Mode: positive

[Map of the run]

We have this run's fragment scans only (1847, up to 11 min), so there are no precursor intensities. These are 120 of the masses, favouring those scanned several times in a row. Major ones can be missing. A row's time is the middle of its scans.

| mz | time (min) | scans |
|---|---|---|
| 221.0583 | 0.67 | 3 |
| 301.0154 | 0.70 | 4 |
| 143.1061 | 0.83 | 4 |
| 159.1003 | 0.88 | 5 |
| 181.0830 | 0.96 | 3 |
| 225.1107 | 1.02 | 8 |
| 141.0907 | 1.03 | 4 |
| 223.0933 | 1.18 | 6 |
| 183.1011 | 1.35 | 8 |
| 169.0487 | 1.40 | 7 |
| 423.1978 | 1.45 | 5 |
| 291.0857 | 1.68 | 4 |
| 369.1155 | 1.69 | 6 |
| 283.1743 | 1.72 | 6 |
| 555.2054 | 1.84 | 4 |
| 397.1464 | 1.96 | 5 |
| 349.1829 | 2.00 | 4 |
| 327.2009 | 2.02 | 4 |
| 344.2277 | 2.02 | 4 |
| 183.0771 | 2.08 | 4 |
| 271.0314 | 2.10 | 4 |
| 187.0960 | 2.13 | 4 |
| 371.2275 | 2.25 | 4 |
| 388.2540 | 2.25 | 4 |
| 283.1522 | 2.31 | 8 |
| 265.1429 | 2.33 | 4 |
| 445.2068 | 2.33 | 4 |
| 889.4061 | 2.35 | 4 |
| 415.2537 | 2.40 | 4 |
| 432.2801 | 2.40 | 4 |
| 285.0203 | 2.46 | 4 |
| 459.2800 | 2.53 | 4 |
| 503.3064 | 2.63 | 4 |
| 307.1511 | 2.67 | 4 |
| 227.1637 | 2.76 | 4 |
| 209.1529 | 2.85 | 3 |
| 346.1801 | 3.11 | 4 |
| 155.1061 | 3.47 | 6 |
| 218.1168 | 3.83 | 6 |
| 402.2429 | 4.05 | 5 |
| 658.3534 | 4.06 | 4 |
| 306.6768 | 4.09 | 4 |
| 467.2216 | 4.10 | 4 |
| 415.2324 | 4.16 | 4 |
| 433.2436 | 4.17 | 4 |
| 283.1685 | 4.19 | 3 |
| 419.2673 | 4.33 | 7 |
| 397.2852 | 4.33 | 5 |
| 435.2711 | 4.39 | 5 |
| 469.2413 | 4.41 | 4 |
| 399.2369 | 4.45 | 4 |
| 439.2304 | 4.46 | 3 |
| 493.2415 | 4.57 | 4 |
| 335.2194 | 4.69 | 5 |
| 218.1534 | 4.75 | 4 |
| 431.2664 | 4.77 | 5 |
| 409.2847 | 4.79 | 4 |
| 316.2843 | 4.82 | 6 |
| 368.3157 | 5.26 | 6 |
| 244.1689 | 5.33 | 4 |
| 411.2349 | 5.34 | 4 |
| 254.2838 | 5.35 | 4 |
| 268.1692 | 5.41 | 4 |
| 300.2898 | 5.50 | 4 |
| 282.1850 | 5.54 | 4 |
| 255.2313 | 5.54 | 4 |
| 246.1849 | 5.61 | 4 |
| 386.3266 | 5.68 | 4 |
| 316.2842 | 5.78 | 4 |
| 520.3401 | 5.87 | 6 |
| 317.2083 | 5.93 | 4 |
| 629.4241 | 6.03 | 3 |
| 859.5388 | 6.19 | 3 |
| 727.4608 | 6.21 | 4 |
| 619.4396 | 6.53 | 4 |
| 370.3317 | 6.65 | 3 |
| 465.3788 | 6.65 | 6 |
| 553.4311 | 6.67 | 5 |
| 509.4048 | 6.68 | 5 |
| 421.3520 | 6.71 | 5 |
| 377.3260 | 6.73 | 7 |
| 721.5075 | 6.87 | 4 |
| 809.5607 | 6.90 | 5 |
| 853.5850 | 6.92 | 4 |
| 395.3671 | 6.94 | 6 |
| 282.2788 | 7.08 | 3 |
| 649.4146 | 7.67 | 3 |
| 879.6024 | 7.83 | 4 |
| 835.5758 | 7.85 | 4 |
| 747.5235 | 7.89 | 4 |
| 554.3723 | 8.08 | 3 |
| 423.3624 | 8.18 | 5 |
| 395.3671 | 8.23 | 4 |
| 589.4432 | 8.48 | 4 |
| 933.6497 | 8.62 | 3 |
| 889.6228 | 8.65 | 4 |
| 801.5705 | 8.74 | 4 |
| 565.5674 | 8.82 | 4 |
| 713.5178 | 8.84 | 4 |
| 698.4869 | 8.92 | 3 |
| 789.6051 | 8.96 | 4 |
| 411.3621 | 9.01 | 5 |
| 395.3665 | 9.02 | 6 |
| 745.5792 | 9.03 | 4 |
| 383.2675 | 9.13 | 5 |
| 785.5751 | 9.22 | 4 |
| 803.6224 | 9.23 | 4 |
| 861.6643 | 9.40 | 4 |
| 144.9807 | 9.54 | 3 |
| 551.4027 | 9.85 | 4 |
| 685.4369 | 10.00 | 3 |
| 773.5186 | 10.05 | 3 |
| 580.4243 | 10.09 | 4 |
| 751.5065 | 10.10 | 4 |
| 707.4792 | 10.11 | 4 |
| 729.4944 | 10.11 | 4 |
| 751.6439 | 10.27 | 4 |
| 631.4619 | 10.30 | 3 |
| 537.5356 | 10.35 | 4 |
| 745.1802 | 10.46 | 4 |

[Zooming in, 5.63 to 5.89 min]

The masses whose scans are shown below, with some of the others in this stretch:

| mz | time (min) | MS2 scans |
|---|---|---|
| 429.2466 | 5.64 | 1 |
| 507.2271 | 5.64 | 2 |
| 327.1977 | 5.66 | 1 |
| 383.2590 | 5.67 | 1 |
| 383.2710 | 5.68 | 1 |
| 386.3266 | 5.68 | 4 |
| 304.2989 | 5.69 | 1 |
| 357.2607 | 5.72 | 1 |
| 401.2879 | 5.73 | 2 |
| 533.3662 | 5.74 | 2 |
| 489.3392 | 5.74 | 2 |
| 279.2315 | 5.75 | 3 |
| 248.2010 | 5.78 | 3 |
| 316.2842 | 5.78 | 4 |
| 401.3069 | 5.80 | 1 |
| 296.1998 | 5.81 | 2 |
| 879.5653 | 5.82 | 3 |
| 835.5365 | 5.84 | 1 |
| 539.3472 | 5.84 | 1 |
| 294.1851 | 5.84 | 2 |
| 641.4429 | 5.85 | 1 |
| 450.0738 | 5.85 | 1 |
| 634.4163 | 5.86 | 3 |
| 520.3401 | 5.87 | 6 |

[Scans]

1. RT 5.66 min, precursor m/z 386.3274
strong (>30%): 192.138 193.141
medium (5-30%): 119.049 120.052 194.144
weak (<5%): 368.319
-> Tentative composition C22H44NO4+. A better scan would help confirm this. (p = 0.85).
Peak formulas, by exact mass: 192.138 = C12H18NO+; 119.049 = C8H7O+

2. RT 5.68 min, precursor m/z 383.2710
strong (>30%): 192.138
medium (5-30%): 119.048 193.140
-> Ion formula C24H35N2O2+; adduct and structure open. (p = 1.00).
Peak formulas, by exact mass: 192.138 = C12H18NO+; 119.048 = C8H7O+

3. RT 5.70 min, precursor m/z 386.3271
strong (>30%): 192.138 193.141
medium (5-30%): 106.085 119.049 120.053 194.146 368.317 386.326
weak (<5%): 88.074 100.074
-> Ion formula C22H44NO4+; adduct and structure open. A better scan would help confirm this.

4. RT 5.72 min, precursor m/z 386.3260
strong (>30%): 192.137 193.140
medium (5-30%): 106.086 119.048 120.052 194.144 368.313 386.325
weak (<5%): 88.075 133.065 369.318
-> Ion formula C22H44NO4+; adduct and structure open. A better scan would help confirm this. (p = 0.94).
Peak formulas, by exact mass: 386.325 = C22H44NO4+ (precursor); 368.313 = C22H42NO3+ (loss of H2O); 192.137 = C12H18NO+; 119.048 = C8H7O+; 106.086 = C4H12NO2+; 88.075 = C4H10NO+

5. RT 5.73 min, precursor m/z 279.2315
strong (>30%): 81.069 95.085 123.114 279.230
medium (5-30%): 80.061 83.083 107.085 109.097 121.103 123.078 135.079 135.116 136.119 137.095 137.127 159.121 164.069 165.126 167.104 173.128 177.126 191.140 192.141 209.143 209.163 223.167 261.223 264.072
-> Ion formula C18H31O2+; adduct and structure open.

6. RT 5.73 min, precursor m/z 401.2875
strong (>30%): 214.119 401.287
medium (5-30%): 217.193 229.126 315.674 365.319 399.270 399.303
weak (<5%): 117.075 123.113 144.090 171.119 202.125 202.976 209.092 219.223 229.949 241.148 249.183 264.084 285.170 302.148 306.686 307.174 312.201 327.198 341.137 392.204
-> Ion formula C20H42NaO6+; adduct and structure open. Another ion of the same compound would help confirm this.

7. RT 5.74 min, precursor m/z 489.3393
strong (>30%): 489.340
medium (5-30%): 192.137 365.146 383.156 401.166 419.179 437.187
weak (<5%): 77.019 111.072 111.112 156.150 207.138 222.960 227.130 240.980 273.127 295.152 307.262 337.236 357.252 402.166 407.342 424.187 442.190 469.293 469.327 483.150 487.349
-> Ion formula C24H50NaO8+; adduct and structure open. Another ion of the same compound would help confirm this.

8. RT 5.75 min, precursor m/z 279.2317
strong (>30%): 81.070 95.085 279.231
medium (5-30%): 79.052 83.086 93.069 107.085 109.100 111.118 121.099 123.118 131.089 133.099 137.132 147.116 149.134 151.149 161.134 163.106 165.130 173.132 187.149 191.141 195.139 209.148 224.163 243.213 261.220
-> Ion formula C18H31O2+; adduct and structure open. A better scan would help confirm this.

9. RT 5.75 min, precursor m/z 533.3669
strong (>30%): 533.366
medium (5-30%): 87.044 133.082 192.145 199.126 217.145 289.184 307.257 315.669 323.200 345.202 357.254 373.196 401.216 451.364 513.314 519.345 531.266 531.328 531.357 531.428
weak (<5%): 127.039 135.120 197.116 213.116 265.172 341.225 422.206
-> Small ions: 127.039 C6H7O3+, 87.044 C4H7O2+.

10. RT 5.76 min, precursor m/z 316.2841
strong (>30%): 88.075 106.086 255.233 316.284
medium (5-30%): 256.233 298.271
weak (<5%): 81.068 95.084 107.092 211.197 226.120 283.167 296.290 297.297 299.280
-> [M+H]+ of C18H37NO3; a weak lead is N,N-bis(2-hydroxyethyl)tetradecanamide, CCCCCCCCCCCCCC(=O)N(CCO)CCO or something close to it. A better scan would help confirm this. (p = 0.62).
Peak formulas, by exact mass: 316.284 = C18H38NO3+ (precursor); 298.271 = C18H36NO2+ (loss of H2O); 106.086 = C4H12NO2+; 95.084 = C7H11+; 88.075 = C4H10NO+

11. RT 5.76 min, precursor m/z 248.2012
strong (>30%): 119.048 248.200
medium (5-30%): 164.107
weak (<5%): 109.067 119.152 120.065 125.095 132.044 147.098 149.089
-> Likely formula C16H25NO ([M+H]+, ion C16H26NO+). (p = 0.76).
Peak formulas, by exact mass: 248.200 = C16H26NO+ (precursor); 164.107 = C10H14NO+ (loss of C6H12); 125.095 = C8H13O+; 119.048 = C8H7O+
Possible structures for C16H25NO [M+H]+ (probability): 3-methyl-N-octylbenzamide, CCCCCCCCNC(=O)c1cccc(C)c1 0.20; N,N-dibutyl-4-methylbenzamide, CCCCN(CCCC)C(=O)c1ccc(C)cc1 0.12; N,N-dibutyl-2-methylbenzamide, CCCCN(CCCC)C(=O)c1ccccc1C 0.11; 4-methyl-N-octylbenzamide, CCCCCCCCNC(=O)c1ccc(C)cc1 0.11; 4-methyl-N-(6-methylheptyl)benzamide, Cc1ccc(C(=O)NCCCCCC(C)C)cc1 0.07; other 0.39

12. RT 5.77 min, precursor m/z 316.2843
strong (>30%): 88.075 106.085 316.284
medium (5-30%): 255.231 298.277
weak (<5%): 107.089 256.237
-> Likely N,N-bis(2-hydroxyethyl)tetradecanamide, CCCCCCCCCCCCCC(=O)N(CCO)CCO or a close isomer (C18H37NO3, [M+H]+). (p = 0.73). Class: Fatty Acyls.
Peak formulas, by exact mass: 316.284 = C18H38NO3+ (precursor); 255.231 = C16H31O2+ (loss of C2H7NO); 106.085 = C4H12NO2+; 88.075 = C4H10NO+

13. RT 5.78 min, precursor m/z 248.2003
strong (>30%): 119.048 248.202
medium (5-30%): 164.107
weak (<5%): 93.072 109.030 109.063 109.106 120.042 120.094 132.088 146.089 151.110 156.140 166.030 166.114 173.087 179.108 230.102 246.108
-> Tentative formulas, best first: C16H26NO+, score 0.16.

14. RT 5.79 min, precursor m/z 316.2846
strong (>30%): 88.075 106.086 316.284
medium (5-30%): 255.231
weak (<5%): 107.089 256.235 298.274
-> Likely N,N-bis(2-hydroxyethyl)tetradecanamide, CCCCCCCCCCCCCC(=O)N(CCO)CCO or a close isomer (C18H37NO3, [M+H]+). (p = 0.73).
Peak formulas, by exact mass: 316.284 = C18H38NO3+ (precursor); 298.274 = C18H36NO2+ (loss of H2O); 255.231 = C16H31O2+ (loss of C2H7NO); 106.086 = C4H12NO2+; 88.075 = C4H10NO+

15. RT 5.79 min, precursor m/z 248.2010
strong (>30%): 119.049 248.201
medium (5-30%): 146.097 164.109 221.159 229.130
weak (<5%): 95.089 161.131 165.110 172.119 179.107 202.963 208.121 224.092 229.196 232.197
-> Likely formula C16H25NO ([M+H]+, ion C16H26NO+). (p = 0.78).
Peak formulas, by exact mass: 248.201 = C16H26NO+ (precursor); 146.097 = C10H12N+; 119.049 = C8H7O+
Possible structures for C16H25NO [M+H]+ (probability): N,N-dibutyl-4-methylbenzamide, CCCCN(CCCC)C(=O)c1ccc(C)cc1 0.16; N,N-dibutyl-2-methylbenzamide, CCCCN(CCCC)C(=O)c1ccccc1C 0.13; 4-methyl-N-octylbenzamide, CCCCCCCCNC(=O)c1ccc(C)cc1 0.12; 3-methyl-N-octylbenzamide, CCCCCCCCNC(=O)c1cccc(C)c1 0.06; other 0.53

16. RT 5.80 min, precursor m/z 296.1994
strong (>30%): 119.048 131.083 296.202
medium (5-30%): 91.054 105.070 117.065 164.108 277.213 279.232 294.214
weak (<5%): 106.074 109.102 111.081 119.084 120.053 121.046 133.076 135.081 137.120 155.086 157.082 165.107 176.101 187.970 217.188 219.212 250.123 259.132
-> Small ions: 105.070 C8H9+, 91.054 C7H7+.

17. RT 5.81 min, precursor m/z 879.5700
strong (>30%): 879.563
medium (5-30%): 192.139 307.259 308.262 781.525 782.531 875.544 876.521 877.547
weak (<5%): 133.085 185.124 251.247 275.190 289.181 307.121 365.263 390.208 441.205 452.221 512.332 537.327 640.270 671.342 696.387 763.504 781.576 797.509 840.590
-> Unassigned.

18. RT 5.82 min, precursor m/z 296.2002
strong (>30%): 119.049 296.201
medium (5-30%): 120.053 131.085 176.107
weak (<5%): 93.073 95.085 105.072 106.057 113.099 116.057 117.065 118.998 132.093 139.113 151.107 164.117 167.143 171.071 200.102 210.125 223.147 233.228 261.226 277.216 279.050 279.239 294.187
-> Ion formula C20H26NO+; adduct and structure open. (p = 0.91).
Peak formulas, by exact mass: 296.201 = C20H26NO+ (precursor); 176.107 = C11H14NO+; 167.143 = C11H19O+; 131.085 = C10H11+; 119.049 = C8H7O+; 95.085 = C7H11+

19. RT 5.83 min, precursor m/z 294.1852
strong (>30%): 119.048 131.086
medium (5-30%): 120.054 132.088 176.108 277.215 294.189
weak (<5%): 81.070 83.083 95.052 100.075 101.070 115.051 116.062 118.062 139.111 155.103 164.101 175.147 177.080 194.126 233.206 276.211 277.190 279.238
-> Tentative composition C20H24NO+. (p = 0.82).
Peak formulas, by exact mass: 131.086 = C10H11+; 119.048 = C8H7O+

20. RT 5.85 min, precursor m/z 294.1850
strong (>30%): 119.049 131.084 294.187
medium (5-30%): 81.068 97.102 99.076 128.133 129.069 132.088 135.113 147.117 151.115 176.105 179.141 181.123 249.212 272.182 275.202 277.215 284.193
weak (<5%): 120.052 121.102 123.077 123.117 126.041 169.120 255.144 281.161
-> Likely formula C20H23NO ([M+H]+, ion C20H24NO+). (p = 0.82).
Peak formulas, by exact mass: 294.187 = C20H24NO+ (precursor); 176.105 = C11H14NO+; 147.117 = C11H15+; 131.084 = C10H11+; 129.069 = C10H9+; 123.117 = C9H15+; 119.049 = C8H7O+; 97.102 = C7H13+

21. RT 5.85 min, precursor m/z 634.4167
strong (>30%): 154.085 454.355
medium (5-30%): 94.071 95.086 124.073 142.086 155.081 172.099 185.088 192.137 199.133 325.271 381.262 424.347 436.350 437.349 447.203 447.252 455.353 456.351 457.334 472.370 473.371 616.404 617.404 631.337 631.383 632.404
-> Mass differences fit H2O to 616.404, C6H12O6 to 454.355. Small ions: 142.086 C7H12NO2+.

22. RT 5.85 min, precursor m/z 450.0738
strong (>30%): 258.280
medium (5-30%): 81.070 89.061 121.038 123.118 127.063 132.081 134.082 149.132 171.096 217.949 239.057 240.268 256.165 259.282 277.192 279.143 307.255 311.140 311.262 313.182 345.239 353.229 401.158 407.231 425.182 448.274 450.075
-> Small ions: 149.132 C11H17+, 132.081 C9H10N+.

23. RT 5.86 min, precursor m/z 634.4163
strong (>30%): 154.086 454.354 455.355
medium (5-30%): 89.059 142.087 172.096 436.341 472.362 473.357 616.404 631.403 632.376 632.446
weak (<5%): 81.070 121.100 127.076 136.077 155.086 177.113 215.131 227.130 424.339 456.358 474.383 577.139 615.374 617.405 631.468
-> Mass differences fit C6H10O5 to 472.362, C6H12O6 to 454.354. Small ions: 154.086 C8H12NO2+, 89.059 C4H9O2+.

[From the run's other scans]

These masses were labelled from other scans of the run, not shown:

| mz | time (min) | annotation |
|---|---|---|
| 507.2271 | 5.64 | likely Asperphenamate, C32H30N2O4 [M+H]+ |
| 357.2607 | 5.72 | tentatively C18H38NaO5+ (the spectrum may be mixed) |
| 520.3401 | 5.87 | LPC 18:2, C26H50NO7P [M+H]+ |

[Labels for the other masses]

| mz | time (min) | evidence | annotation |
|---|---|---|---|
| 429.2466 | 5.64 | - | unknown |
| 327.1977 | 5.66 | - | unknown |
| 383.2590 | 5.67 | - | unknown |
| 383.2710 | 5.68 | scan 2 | C24H35N2O2+ |
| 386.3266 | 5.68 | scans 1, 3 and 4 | tentatively C22H44NO4+ |
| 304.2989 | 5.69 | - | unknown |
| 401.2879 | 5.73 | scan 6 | probably C20H42NaO6+ |
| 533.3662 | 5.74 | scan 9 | unknown |
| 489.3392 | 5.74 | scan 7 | probably C24H50NaO8+ |
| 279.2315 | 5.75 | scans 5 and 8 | probably C18H31O2+ |
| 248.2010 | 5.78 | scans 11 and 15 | probably C16H25NO [M+H]+ |
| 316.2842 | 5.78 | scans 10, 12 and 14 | likely N,N-bis(2-hydroxyethyl)tetradecanamide or an isomer, C18H37NO3 [M+H]+, usually a lab contaminant |
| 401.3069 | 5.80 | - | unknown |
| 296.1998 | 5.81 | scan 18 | C20H26NO+ |
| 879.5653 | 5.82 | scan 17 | unknown |
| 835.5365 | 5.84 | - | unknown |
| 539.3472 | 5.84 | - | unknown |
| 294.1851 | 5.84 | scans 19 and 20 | probably C20H23NO [M+H]+ |
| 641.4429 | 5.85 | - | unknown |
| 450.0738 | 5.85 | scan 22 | unknown |
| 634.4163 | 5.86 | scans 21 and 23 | unknown |